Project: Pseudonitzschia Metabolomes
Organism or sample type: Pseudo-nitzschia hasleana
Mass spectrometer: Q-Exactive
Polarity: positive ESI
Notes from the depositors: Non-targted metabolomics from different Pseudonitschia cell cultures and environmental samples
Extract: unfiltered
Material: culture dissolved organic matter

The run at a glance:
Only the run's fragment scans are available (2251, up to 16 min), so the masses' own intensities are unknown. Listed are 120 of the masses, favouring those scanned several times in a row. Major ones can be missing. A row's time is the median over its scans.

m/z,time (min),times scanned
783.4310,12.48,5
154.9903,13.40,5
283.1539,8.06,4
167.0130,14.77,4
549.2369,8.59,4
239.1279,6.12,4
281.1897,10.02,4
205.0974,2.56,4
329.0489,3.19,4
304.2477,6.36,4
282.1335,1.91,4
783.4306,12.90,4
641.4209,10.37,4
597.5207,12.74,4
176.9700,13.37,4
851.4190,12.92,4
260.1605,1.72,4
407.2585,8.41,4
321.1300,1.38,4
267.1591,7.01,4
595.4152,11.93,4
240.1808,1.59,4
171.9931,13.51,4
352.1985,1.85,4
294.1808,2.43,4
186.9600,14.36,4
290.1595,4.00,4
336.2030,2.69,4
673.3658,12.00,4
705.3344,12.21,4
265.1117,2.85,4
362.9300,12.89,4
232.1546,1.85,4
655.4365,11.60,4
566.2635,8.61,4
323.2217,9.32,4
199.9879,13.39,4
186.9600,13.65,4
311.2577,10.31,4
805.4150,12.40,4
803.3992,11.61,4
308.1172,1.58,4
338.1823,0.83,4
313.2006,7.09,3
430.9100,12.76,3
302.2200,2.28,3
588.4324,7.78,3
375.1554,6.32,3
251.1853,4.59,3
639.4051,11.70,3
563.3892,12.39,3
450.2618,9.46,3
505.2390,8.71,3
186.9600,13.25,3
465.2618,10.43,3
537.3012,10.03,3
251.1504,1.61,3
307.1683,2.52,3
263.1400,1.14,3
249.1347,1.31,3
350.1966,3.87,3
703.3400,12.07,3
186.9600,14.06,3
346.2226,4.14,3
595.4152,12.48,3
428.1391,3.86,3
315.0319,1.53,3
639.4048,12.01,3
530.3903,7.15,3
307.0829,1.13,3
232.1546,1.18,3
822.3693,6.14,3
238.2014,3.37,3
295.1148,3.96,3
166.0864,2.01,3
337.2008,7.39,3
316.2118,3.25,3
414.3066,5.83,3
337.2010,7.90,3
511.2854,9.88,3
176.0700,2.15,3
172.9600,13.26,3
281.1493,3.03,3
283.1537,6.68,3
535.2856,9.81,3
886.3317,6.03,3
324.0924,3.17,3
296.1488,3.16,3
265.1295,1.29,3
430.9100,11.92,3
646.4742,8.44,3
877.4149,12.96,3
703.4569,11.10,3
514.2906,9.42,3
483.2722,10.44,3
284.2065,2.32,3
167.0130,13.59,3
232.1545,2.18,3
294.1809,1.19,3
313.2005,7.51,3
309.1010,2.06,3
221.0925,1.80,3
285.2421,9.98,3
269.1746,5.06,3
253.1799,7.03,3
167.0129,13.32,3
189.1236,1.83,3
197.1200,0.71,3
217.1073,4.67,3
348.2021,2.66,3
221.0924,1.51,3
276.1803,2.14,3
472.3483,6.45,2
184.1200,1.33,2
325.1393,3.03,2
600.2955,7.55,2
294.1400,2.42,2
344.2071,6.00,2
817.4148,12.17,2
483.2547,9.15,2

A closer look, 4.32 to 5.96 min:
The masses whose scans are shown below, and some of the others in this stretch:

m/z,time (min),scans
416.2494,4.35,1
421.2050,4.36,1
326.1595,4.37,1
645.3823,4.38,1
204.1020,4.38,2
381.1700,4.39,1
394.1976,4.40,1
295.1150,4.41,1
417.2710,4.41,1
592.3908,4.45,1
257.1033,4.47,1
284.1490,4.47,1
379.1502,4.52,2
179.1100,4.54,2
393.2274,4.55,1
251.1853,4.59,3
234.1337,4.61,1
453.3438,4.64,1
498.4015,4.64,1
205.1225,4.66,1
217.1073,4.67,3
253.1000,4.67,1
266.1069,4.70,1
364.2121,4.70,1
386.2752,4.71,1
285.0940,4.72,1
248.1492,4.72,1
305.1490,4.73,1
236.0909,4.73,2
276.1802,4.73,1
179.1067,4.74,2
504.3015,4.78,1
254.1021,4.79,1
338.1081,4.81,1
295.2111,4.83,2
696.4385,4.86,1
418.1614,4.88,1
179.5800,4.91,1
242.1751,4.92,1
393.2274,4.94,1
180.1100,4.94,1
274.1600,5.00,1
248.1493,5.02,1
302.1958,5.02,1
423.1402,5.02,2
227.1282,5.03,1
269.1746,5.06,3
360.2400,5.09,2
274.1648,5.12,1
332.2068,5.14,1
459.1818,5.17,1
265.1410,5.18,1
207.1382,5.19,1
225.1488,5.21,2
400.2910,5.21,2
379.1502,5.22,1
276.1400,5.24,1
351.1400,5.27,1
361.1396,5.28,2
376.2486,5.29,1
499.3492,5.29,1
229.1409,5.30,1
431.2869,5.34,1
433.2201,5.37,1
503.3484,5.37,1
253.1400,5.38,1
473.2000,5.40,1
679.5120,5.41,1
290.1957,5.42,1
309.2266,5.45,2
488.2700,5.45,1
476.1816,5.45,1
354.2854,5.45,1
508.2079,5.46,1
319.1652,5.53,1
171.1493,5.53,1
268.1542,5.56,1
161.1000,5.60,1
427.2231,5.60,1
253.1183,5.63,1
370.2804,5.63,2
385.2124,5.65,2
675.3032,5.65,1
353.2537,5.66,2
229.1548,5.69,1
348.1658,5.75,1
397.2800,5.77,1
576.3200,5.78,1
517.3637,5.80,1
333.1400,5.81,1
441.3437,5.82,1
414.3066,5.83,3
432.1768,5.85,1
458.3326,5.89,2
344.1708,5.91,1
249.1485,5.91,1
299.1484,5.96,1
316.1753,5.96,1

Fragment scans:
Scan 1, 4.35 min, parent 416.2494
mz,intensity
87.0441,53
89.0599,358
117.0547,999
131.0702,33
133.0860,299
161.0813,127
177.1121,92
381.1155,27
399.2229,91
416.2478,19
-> Tentatively COC(=O)COCCOCCOCCOCCOCCOCCOCCO or a related isomer (C17H34O10, [M+NH4]+). Confidence 0.52.
Possible structures for C17H34O10 [M+NH4]+ (probability): 38% COC(=O)COCCOCCOCCOCCOCCOCCOCCO | 62% other
Annotated peaks: 87.0441 C4H7O2+ | 89.0599 C4H9O2+ | 117.0547 C5H9O3+ | 133.0860 C6H13O3+ | 161.0813 C7H13O4+ | 177.1121 C8H17O4+ | 399.2229 C17H35O10+ (loss of NH3) | 416.2478 C17H38NO10+ precursor

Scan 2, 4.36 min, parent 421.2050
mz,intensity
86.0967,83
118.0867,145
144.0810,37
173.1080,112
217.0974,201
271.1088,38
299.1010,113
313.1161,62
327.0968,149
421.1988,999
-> Appears at about the same time as scan 1, and the two masses fit one molecule, C17H34O10, as [M+NH4]+ there and [M+Na]+ here. From this scan alone: Fragments with one fitting formula: 173.1080 C11H13N2+, 144.0810 C10H10N+, 118.0867 C5H12NO2+, 86.0967 C5H12N+. Often a marker: 86.0967 (leucine or isoleucine immonium); isomers are possible. No confident formula. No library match.

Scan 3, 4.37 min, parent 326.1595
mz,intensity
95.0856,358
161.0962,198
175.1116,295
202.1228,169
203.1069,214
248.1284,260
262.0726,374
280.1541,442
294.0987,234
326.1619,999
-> Ion C16H24NO6+, likely [M+H]+ of C16H23NO6; structure open. Confidence 0.85.
Annotated peaks: 95.0856 C7H11+ | 161.0962 C11H13O+ | 175.1116 C12H15O+ | 202.1228 C13H16NO+ | 203.1069 C13H15O2+ | 248.1284 C14H18NO3+ (loss of C2H6O3) | 280.1541 C15H22NO4+ (loss of CH2O2) | 326.1619 C16H24NO6+ precursor

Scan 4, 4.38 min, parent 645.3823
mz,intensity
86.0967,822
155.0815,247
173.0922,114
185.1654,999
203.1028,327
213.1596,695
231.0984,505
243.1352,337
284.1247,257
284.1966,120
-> Ion C29H53N6O10+, likely [M+H]+ of C29H52N6O10; structure open. Confidence 0.99.
Annotated peaks: 86.0967 C5H12N+ | 155.0815 C7H11N2O2+ | 173.0922 C7H13N2O3+ | 185.1654 C10H21N2O+ | 203.1028 C8H15N2O4+ | 213.1596 C11H21N2O2+ | 284.1247 C12H18N3O5+ | 284.1966 C14H26N3O3+

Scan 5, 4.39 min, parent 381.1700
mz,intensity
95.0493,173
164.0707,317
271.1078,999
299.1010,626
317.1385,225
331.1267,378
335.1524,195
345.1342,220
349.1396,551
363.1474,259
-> Fragments with one fitting formula: 95.0493 C6H7O+. No confident formula. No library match.

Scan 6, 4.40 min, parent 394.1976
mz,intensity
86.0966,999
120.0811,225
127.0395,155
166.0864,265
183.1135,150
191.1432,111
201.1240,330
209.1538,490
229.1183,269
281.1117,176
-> Ion C19H28N3O6+, likely [M+H]+ of C19H27N3O6; structure open. Confidence 0.93.
Annotated peaks: 86.0966 C5H12N+ | 120.0811 C8H10N+ | 127.0395 C6H7O3+ | 166.0864 C9H12NO2+ | 183.1135 C9H15N2O2+ | 191.1432 C13H19O+ | 201.1240 C9H17N2O3+ | 209.1538 C13H21O2+ | 229.1183 C10H17N2O4+

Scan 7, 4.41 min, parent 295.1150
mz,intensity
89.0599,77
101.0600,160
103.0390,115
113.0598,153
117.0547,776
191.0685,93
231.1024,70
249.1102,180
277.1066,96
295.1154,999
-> Best ion formula, uncertain: C13H20NaO6+. A better scan would help confirm this. Confidence 0.72.
Annotated peaks: 89.0599 C4H9O2+ | 101.0600 C5H9O2+ | 103.0390 C4H7O3+ | 113.0598 C6H9O2+ | 117.0547 C5H9O3+ | 191.0685 C9H12NaO3+ | 249.1102 C12H18NaO4+ (loss of CH2O2) | 295.1154 C13H20NaO6+ precursor

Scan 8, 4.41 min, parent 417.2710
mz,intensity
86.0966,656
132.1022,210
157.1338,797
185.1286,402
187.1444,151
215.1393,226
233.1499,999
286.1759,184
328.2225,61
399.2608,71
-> Ion C19H37N4O6+, likely [M+H]+ of C19H36N4O6; structure open. Confidence 0.98.
Annotated peaks: 86.0966 C5H12N+ | 132.1022 C6H14NO2+ | 157.1338 C8H17N2O+ | 185.1286 C9H17N2O2+ | 187.1444 C9H19N2O2+ | 215.1393 C10H19N2O3+ | 233.1499 C10H21N2O4+ | 286.1759 C13H24N3O4+ | 328.2225 C16H30N3O4+ (loss of C3H7NO2) | 399.2608 C19H35N4O5+ (loss of H2O)

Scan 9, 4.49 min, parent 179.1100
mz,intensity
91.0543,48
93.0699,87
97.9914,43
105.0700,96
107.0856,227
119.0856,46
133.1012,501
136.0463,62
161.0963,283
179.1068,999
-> No confident formula. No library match.

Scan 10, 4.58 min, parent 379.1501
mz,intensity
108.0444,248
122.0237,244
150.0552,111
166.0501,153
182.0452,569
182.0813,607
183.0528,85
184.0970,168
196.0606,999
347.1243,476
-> Ion C18H23N2O7+, likely [M+H]+ of C18H22N2O7; structure open. Confidence 0.79.
Annotated peaks: 108.0444 C6H6NO+ | 122.0237 C6H4NO2+ | 150.0552 C8H8NO2+ | 166.0501 C8H8NO3+ | 182.0452 C8H8NO4+ | 182.0813 C9H12NO3+ | 184.0970 C9H14NO3+ | 196.0606 C9H10NO4+ | 347.1243 C17H19N2O6+ (loss of CH4O)

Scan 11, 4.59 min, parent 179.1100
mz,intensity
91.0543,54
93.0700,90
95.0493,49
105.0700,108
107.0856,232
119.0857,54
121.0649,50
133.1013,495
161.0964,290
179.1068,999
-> No confident formula. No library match.

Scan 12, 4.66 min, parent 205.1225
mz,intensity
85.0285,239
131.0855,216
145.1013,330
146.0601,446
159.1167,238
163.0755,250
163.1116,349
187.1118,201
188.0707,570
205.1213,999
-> Ion formula C13H17O2+; adduct and structure open. Confidence 0.97.
Possible structures for C13H16O2 [M+H]+ (probability): 11% CC=CC=CC=CC=CC(O)=CC(C)=O (in silico) | 89% other
Annotated peaks: 85.0285 C4H5O2+ | 131.0855 C10H11+ (loss of C3H6O2) | 145.1013 C11H13+ (loss of C2H4O2) | 159.1167 C12H15+ (loss of CH2O2) | 163.0755 C10H11O2+ (loss of C3H6) | 163.1116 C11H15O+ (loss of C2H2O) | 187.1118 C13H15O+ (loss of H2O) | 205.1213 C13H17O2+ precursor

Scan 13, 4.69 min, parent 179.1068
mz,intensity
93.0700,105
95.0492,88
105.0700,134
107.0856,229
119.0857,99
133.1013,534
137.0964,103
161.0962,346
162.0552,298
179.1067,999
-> Ion C11H15O2+, likely [M+H]+ of C11H14O2; structure open. Confidence 0.76.
Possible structures (probability): 19% Loliolide, CC1(C)CC(O)CC2(C)OC(=O)C=C12 as [M+H-H2O]+ | 4% 4a,7-dimethyl-6,8a-dihydro-5H-chromen-2-one, CC1=CC2OC(=O)C=CC2(C)CC1 as [M+H]+ | 77% other
Annotated peaks: 93.0700 C7H9+ (loss of C4H6O2) | 95.0492 C6H7O+ (loss of C5H8O) | 105.0700 C8H9+ (loss of C3H6O2) | 107.0856 C8H11+ (loss of C3H4O2) | 119.0857 C9H11+ (loss of C2H4O2) | 133.1013 C10H13+ (loss of CH2O2) | 137.0964 C9H13O+ (loss of C2H2O) | 161.0962 C11H13O+ (loss of H2O) | 179.1067 C11H15O2+ precursor

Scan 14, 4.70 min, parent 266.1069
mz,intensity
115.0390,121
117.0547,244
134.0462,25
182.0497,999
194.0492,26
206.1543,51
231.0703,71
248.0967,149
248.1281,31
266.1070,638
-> Ion C11H16N5OS+, likely [M+H]+ of C11H15N5OS; structure open. Confidence 0.93. Class: Imidazopyrimidines.
Possible structures for C11H15N5OS [M+H]+ (probability): 47% CSc1nc(NCC=C(C)CO)c2[nH]cnc2n1 | 3% C=C(C)CC(O)Nc1nc(SC)nc2nc[nH]c12 | 50% other
Annotated peaks: 182.0497 C6H8N5S+ (loss of C5H8O) | 231.0703 C11H11N4S+ (loss of H2O + NH3) | 248.0967 C11H14N5S+ (loss of H2O) | 266.1070 C11H16N5OS+ precursor

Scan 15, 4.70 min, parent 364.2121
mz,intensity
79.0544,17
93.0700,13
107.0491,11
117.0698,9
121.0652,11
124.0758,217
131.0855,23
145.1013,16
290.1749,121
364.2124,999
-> Best ion formula, uncertain: C20H30NO5+. Confidence 0.83.
Annotated peaks: 79.0544 C6H7+ | 93.0700 C7H9+ | 107.0491 C7H7O+ | 117.0698 C9H9+ | 121.0652 C8H9O+ | 124.0758 C7H10NO+ | 131.0855 C10H11+ | 145.1013 C11H13+ | 290.1749 C17H24NO3+ (loss of C3H6O2) | 364.2124 C20H30NO5+ precursor

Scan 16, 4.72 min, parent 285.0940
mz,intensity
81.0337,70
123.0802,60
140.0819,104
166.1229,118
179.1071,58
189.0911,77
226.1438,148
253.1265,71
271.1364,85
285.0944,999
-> Fragments with one fitting formula: 140.0819 C6H10N3O+, 123.0802 C8H11O+, 81.0337 C5H5O+. No confident formula. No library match.

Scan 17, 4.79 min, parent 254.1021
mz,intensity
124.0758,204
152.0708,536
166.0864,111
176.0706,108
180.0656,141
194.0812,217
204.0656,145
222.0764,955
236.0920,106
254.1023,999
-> Ion formula C12H16NO5+; adduct and structure open. Confidence 1.00.
Annotated peaks: 124.0758 C7H10NO+ | 152.0708 C8H10NO2+ | 166.0864 C9H12NO2+ (loss of C3H4O3) | 176.0706 C10H10NO2+ (loss of C2H6O3) | 180.0656 C9H10NO3+ (loss of C3H6O2) | 194.0812 C10H12NO3+ (loss of C2H4O2) | 204.0656 C11H10NO3+ | 222.0764 C11H12NO4+ (loss of CH4O) | 236.0920 C12H14NO4+ (loss of H2O) | 254.1023 C12H16NO5+ precursor

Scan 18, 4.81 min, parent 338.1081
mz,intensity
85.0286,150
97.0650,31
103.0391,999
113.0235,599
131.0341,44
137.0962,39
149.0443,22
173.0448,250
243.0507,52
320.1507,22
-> Ion formula C12H20NO10+; adduct and structure open. Confidence 0.99.
Annotated peaks: 85.0286 C4H5O2+ | 103.0391 C4H7O3+ | 113.0235 C5H5O3+ | 131.0341 C5H7O4+ | 173.0448 C7H9O5+ | 243.0507 C10H11O7+

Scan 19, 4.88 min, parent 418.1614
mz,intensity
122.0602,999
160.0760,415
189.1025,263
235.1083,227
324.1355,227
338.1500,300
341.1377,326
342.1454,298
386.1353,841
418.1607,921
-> Ion C20H24N3O7+, likely [M+H]+ of C20H23N3O7; structure open. Confidence 0.83.
Annotated peaks: 122.0602 C7H8NO+ | 160.0760 C10H10NO+ | 189.1025 C11H13N2O+ | 235.1083 C12H15N2O3+ | 324.1355 C18H18N3O3+ (loss of C2H6O4) | 338.1500 C19H20N3O3+ (loss of CH4O4) | 342.1454 C18H20N3O4+ (loss of C2H4O3) | 386.1353 C19H20N3O6+ (loss of CH4O) | 418.1607 C20H24N3O7+ precursor

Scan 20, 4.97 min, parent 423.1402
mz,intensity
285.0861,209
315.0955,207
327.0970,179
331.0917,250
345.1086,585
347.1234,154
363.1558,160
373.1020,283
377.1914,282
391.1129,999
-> Ion C19H23N2O9+, likely [M+H]+ of C19H22N2O9; structure open. Confidence 0.70.
Annotated peaks: 315.0955 C13H17NO8+• | 327.0970 C17H15N2O5+ | 331.0917 C16H15N2O6+ (loss of C3H8O3) | 345.1086 C17H17N2O6+ (loss of C2H6O3) | 347.1234 C17H19N2O6+ (loss of C2H4O3) | 391.1129 C18H19N2O8+ (loss of CH4O)

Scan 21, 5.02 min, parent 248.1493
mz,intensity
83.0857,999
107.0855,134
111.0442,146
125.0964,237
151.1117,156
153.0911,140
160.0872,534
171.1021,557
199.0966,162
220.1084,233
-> Best ion formula, uncertain: C11H22NO5+. Confidence 0.84.
Annotated peaks: 83.0857 C6H11+ | 107.0855 C8H11+ | 111.0442 C6H7O2+ | 125.0964 C8H13O+ | 151.1117 C10H15O+ | 153.0911 C9H13O2+ | 171.1021 C9H15O3+ (loss of C2H7NO2) | 199.0966 C10H15O4+

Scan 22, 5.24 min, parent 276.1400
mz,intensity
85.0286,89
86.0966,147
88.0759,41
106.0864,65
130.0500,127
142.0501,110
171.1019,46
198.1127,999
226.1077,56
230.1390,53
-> Fragments with one fitting formula: 106.0864 C4H12NO2+, 86.0966 C5H12N+. No confident formula. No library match.

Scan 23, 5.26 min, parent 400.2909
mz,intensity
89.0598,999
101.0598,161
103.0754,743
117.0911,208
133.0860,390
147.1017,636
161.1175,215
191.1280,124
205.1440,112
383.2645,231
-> Ion C18H42NO8+, likely [M+NH4]+ of C18H38O8; structure open. Confidence 0.85.
Annotated peaks: 89.0598 C4H9O2+ | 101.0598 C5H9O2+ | 103.0754 C5H11O2+ | 117.0911 C6H13O2+ | 133.0860 C6H13O3+ | 147.1017 C7H15O3+ | 161.1175 C8H17O3+ | 191.1280 C9H19O4+ | 205.1440 C10H21O4+ | 383.2645 C18H39O8+ (loss of NH3)

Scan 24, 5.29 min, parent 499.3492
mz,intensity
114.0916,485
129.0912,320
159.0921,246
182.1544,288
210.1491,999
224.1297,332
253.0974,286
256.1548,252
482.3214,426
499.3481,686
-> Ion formula C25H47N4O6+; adduct and structure open. Confidence 1.00.
Annotated peaks: 114.0916 C6H12NO+ | 129.0912 C7H13O2+ | 159.0921 C10H11N2+ | 182.1544 C11H20NO+ | 210.1491 C12H20NO2+ | 253.0974 C15H13N2O2+ | 256.1548 C13H22NO4+ | 482.3214 C25H44N3O6+ (loss of NH3) | 499.3481 C25H47N4O6+ precursor

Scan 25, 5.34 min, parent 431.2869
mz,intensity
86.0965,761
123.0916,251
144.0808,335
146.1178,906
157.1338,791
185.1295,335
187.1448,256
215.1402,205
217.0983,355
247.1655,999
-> Fragments with one fitting formula: 157.1338 C8H17N2O+, 146.1178 C7H16NO2+, 144.0808 C10H10N+, 123.0916 C7H11N2+, 86.0965 C5H12N+. Often a marker: 86.0965 (leucine or isoleucine immonium); isomers are possible. No confident formula. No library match.

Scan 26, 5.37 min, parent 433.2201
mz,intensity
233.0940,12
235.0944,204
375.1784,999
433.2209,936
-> Ion formula C22H34NaO7+; adduct and structure open. Confidence 0.99.
Annotated peaks: 235.0944 C11H16NaO4+ | 375.1784 C19H28NaO6+ (loss of C3H6O) | 433.2209 C22H34NaO7+ precursor

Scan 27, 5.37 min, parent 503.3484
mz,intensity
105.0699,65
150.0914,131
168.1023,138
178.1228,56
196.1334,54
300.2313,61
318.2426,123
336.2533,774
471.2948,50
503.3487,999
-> Ion formula C29H47N2O5+; adduct and structure open. Confidence 0.97.
Annotated peaks: 105.0699 C8H9+ | 150.0914 C9H12NO+ | 168.1023 C9H14NO2+ | 178.1228 C11H16NO+ | 196.1334 C11H18NO2+ | 318.2426 C20H32NO2+ | 336.2533 C20H34NO3+ | 503.3487 C29H47N2O5+ precursor

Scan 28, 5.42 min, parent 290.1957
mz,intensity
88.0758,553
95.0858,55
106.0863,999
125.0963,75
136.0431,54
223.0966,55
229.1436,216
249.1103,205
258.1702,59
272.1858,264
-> Ion C14H28NO5+, likely [M+H]+ of C14H27NO5; structure open. Confidence 0.96.
Possible structures for C14H27NO5 [M+H]+ (probability): 11% O=C(O)CCCCCCCCC(=O)OCCNCCO (in silico) | 89% other
Annotated peaks: 88.0758 C4H10NO+ | 95.0858 C7H11+ | 106.0863 C4H12NO2+ | 125.0963 C8H13O+ | 229.1436 C12H21O4+ (loss of C2H7NO) | 258.1702 C13H24NO4+ (loss of CH4O) | 272.1858 C14H26NO4+ (loss of H2O)

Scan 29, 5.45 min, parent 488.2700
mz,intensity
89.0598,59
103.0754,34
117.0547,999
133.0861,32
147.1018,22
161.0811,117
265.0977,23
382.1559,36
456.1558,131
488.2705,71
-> Ion C20H42NO12+, likely [M+NH4]+ of C20H38O12; structure open. Confidence 0.95. Class: Carboxylic acids and derivatives.
Annotated peaks: 89.0598 C4H9O2+ | 117.0547 C5H9O3+ | 161.0811 C7H13O4+ | 488.2705 C20H42NO12+ precursor

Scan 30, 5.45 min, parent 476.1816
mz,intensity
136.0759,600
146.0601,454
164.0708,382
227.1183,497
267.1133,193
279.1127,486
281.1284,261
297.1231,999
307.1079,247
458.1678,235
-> Ion formula C26H26N3O6+; adduct and structure open. Confidence 0.97.
Annotated peaks: 136.0759 C8H10NO+ | 146.0601 C9H8NO+ | 164.0708 C9H10NO2+ | 227.1183 C14H15N2O+ | 267.1133 C16H15N2O2+ | 279.1127 C17H15N2O2+ | 281.1284 C17H17N2O2+ | 297.1231 C17H17N2O3+ | 307.1079 C18H15N2O3+

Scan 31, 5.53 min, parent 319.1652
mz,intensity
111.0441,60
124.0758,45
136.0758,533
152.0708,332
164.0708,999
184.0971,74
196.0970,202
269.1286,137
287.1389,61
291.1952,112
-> Ion C17H23N2O4+, likely [M+H]+ of C17H22N2O4; structure open. Confidence 0.90.
Annotated peaks: 111.0441 C6H7O2+ | 124.0758 C7H10NO+ | 136.0758 C8H10NO+ | 152.0708 C8H10NO2+ | 164.0708 C9H10NO2+ | 184.0971 C9H14NO3+ | 196.0970 C10H14NO3+ | 269.1286 C16H17N2O2+ | 287.1389 C16H19N2O3+ (loss of CH4O)

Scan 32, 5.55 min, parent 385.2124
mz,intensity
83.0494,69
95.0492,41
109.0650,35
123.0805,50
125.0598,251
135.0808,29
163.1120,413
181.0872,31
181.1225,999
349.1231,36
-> Best ion formula, uncertain: C22H29N2O4+. The call may need more than this one scan. Confidence 0.65.
Annotated peaks: 83.0494 C5H7O+ | 95.0492 C6H7O+ | 123.0805 C8H11O+ | 125.0598 C7H9O2+ | 163.1120 C11H15O+ | 181.1225 C11H17O2+

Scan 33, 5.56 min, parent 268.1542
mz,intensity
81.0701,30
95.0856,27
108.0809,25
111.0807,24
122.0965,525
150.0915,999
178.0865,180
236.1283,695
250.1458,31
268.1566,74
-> Ion formula C14H22NO4+; adduct and structure open. Confidence 0.99.
Annotated peaks: 122.0965 C8H12N+ | 150.0915 C9H12NO+ | 178.0865 C10H12NO2+ (loss of C4H10O2) | 236.1283 C13H18NO3+ (loss of CH4O) | 268.1566 C14H22NO4+ precursor

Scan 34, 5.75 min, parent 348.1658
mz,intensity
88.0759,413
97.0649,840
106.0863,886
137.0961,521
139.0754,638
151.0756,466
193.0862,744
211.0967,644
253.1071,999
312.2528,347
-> Ion formula C15H26NO8+; adduct and structure open. Confidence 0.98.
Annotated peaks: 97.0649 C6H9O+ | 137.0961 C9H13O+ | 139.0754 C8H11O2+ | 151.0756 C9H11O2+ | 211.0967 C11H15O4+ | 253.1071 C13H17O5+

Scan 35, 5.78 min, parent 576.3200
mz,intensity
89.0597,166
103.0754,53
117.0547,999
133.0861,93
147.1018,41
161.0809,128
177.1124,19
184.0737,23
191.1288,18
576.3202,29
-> Ion C24H50NO14+, likely [M+NH4]+ of C24H46O14; structure open. Confidence 0.98.
Possible structures for C24H46O14 [M+NH4]+ (probability): 24% O=C(O)CCOCCOCCOCCOCCOCCOCCOCCOCCOCCOCCC(=O)O | 22% COC(=O)COCCOCCOCCOCCOCCOCCOCCOCCOCCOCC(=O)OC | 54% other
Annotated peaks: 89.0597 C4H9O2+ | 103.0754 C5H11O2+ | 117.0547 C5H9O3+ | 133.0861 C6H13O3+ | 147.1018 C7H15O3+ | 161.0809 C7H13O4+ | 576.3202 C24H50NO14+ precursor

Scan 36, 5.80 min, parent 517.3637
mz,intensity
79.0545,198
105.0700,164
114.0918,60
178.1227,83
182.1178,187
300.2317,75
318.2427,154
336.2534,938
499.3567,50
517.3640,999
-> Ion formula C30H49N2O5+; adduct and structure open. Confidence 0.99.
Annotated peaks: 79.0545 C6H7+ | 105.0700 C8H9+ | 114.0918 C6H12NO+ | 178.1227 C11H16NO+ | 182.1178 C10H16NO2+ | 300.2317 C20H30NO+ | 318.2427 C20H32NO2+ | 336.2534 C20H34NO3+ | 517.3640 C30H49N2O5+ precursor

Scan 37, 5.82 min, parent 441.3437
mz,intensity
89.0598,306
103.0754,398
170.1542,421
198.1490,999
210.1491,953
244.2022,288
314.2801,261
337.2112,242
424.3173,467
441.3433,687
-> Ion C23H45N4O4+, likely [M+H]+ of C23H44N4O4; structure open. Confidence 0.95.
Annotated peaks: 103.0754 C5H11O2+ | 170.1542 C10H20NO+ | 198.1490 C11H20NO2+ | 210.1491 C12H20NO2+ | 244.2022 C12H26N3O2+ | 314.2801 C17H36N3O2+ | 424.3173 C23H42N3O4+ (loss of NH3) | 441.3433 C23H45N4O4+ precursor

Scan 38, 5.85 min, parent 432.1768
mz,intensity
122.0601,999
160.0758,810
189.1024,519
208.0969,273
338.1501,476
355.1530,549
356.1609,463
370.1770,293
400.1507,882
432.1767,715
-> Ion formula C21H26N3O7+; adduct and structure open. Confidence 0.95.
Annotated peaks: 122.0601 C7H8NO+ | 160.0758 C10H10NO+ | 189.1024 C11H13N2O+ | 208.0969 C11H14NO3+ | 338.1501 C19H20N3O3+ (loss of C2H6O4) | 355.1530 C19H21N3O4+• | 356.1609 C19H22N3O4+ (loss of C2H4O3) | 370.1770 C20H24N3O4+ (loss of CH2O3) | 400.1507 C20H22N3O6+ (loss of CH4O) | 432.1767 C21H26N3O7+ precursor

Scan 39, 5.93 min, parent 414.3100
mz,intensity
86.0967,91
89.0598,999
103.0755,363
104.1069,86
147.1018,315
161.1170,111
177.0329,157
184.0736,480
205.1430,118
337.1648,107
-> Fragments with one fitting formula: 161.1170 C8H17O3+, 147.1018 C7H15O3+, 104.1069 C5H14NO+, 103.0755 C5H11O2+, 89.0598 C4H9O2+, 86.0967 C5H12N+. Often a marker: 89.0598 (polyethylene glycol unit); isomers are possible. No confident formula. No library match.

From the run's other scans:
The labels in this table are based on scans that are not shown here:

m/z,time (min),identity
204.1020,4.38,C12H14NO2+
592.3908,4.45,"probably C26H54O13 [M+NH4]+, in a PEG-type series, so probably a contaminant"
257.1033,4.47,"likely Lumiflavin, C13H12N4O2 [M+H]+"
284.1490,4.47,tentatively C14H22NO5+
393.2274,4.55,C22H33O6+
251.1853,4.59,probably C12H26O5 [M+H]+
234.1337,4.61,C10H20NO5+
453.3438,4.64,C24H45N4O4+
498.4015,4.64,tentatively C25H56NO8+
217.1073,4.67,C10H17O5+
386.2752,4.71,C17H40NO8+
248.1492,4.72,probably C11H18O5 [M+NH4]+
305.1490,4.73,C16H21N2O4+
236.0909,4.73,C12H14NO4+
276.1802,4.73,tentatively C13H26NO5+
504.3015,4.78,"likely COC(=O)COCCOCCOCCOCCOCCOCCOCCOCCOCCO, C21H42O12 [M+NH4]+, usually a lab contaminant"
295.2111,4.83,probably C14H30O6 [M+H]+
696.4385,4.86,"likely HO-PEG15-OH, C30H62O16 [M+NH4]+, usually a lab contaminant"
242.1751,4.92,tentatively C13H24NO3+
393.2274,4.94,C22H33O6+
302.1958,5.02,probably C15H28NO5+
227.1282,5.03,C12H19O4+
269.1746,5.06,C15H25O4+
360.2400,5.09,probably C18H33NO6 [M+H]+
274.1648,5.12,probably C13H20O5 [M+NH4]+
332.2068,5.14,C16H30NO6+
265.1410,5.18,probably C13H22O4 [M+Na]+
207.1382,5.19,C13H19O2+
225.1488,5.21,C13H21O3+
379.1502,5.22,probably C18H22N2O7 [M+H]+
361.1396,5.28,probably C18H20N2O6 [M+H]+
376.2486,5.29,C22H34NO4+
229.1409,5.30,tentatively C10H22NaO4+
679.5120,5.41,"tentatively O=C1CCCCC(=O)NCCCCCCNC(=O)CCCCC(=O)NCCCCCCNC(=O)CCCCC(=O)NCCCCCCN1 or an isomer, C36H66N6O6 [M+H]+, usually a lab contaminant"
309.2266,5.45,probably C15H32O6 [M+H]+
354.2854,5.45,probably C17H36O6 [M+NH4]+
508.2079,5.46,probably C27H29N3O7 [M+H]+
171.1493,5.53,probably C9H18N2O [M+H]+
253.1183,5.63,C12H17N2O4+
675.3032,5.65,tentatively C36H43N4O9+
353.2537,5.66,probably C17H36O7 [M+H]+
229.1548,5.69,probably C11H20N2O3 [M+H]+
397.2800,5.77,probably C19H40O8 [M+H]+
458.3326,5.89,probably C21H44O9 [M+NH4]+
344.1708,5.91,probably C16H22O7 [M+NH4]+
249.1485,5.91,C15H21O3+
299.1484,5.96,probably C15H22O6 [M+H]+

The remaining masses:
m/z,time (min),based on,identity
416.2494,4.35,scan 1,"tentatively COC(=O)COCCOCCOCCOCCOCCOCCOCCO or an isomer, C17H34O10 [M+NH4]+, usually a lab contaminant"
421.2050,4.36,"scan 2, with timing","probably [M+Na]+ of the molecule that gives 416.2494 (tentatively COC(=O)COCCOCCOCCOCCOCCOCCOCCO or an isomer), usually a lab contaminant"
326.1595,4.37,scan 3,probably C16H23NO6 [M+H]+
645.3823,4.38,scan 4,probably C29H52N6O10 [M+H]+
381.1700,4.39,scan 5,unknown
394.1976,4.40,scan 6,probably C19H27N3O6 [M+H]+
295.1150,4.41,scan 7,tentatively C13H20NaO6+
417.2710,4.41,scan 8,probably C19H36N4O6 [M+H]+
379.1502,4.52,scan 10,probably C18H22N2O7 [M+H]+
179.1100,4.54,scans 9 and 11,unknown
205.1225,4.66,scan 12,C13H17O2+
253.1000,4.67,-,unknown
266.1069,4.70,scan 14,probably C11H15N5OS [M+H]+
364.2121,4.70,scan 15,tentatively C20H30NO5+
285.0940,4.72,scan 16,unknown
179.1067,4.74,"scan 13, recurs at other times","probably C11H14O2 [M+H]+ (perhaps background, or a peak's tail)"
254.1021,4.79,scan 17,C12H16NO5+
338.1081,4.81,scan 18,C12H20NO10+
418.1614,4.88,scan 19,probably C20H23N3O7 [M+H]+
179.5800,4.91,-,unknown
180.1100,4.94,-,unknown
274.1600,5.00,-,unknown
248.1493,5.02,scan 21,tentatively C11H22NO5+
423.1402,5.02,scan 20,probably C19H22N2O9 [M+H]+
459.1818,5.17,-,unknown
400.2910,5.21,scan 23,probably C18H38O8 [M+NH4]+
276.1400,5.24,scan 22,unknown
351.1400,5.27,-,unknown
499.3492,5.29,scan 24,C25H47N4O6+
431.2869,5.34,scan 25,unknown
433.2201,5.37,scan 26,C22H34NaO7+
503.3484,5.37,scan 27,C29H47N2O5+
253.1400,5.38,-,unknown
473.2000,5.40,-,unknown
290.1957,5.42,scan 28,probably C14H27NO5 [M+H]+
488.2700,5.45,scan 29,probably C20H38O12 [M+NH4]+
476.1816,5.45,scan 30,C26H26N3O6+
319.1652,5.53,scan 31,probably C17H22N2O4 [M+H]+
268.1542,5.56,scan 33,C14H22NO4+
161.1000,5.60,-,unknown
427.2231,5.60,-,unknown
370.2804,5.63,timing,probably [M+NH4]+ of the molecule that gives 353.2537 (C17H36O7)
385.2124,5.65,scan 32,tentatively C22H29N2O4+
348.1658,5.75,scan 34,C15H26NO8+
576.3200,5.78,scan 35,probably C24H46O14 [M+NH4]+
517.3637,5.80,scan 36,C30H49N2O5+
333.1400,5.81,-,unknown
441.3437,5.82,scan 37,probably C23H44N4O4 [M+H]+
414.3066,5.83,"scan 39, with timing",probably [M+NH4]+ of the molecule that gives 397.2800 (C19H40O8)
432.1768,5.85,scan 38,C21H26N3O7+
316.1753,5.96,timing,probably [M+NH4]+ of the molecule that gives 299.1484 (C15H22O6)

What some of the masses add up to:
- At 4.35 min, 2 masses probably come from one molecule, tentatively COC(=O)COCCOCCOCCOCCOCCOCCOCCO or an isomer (C17H34O10), usually a lab contaminant: 416.2494 [M+NH4]+ and 421.2050 [M+Na]+.
- At 5.66 min, 2 masses probably come from one molecule, C17H36O7: 353.2537 [M+H]+ and 370.2804 [M+NH4]+.
- At 5.77 min, 2 masses probably come from one molecule, C19H40O8: 397.2800 [M+H]+ and 414.3066 [M+NH4]+.
- At 5.96 min, 2 masses probably come from one molecule, C15H22O6: 299.1484 [M+H]+ and 316.1753 [M+NH4]+.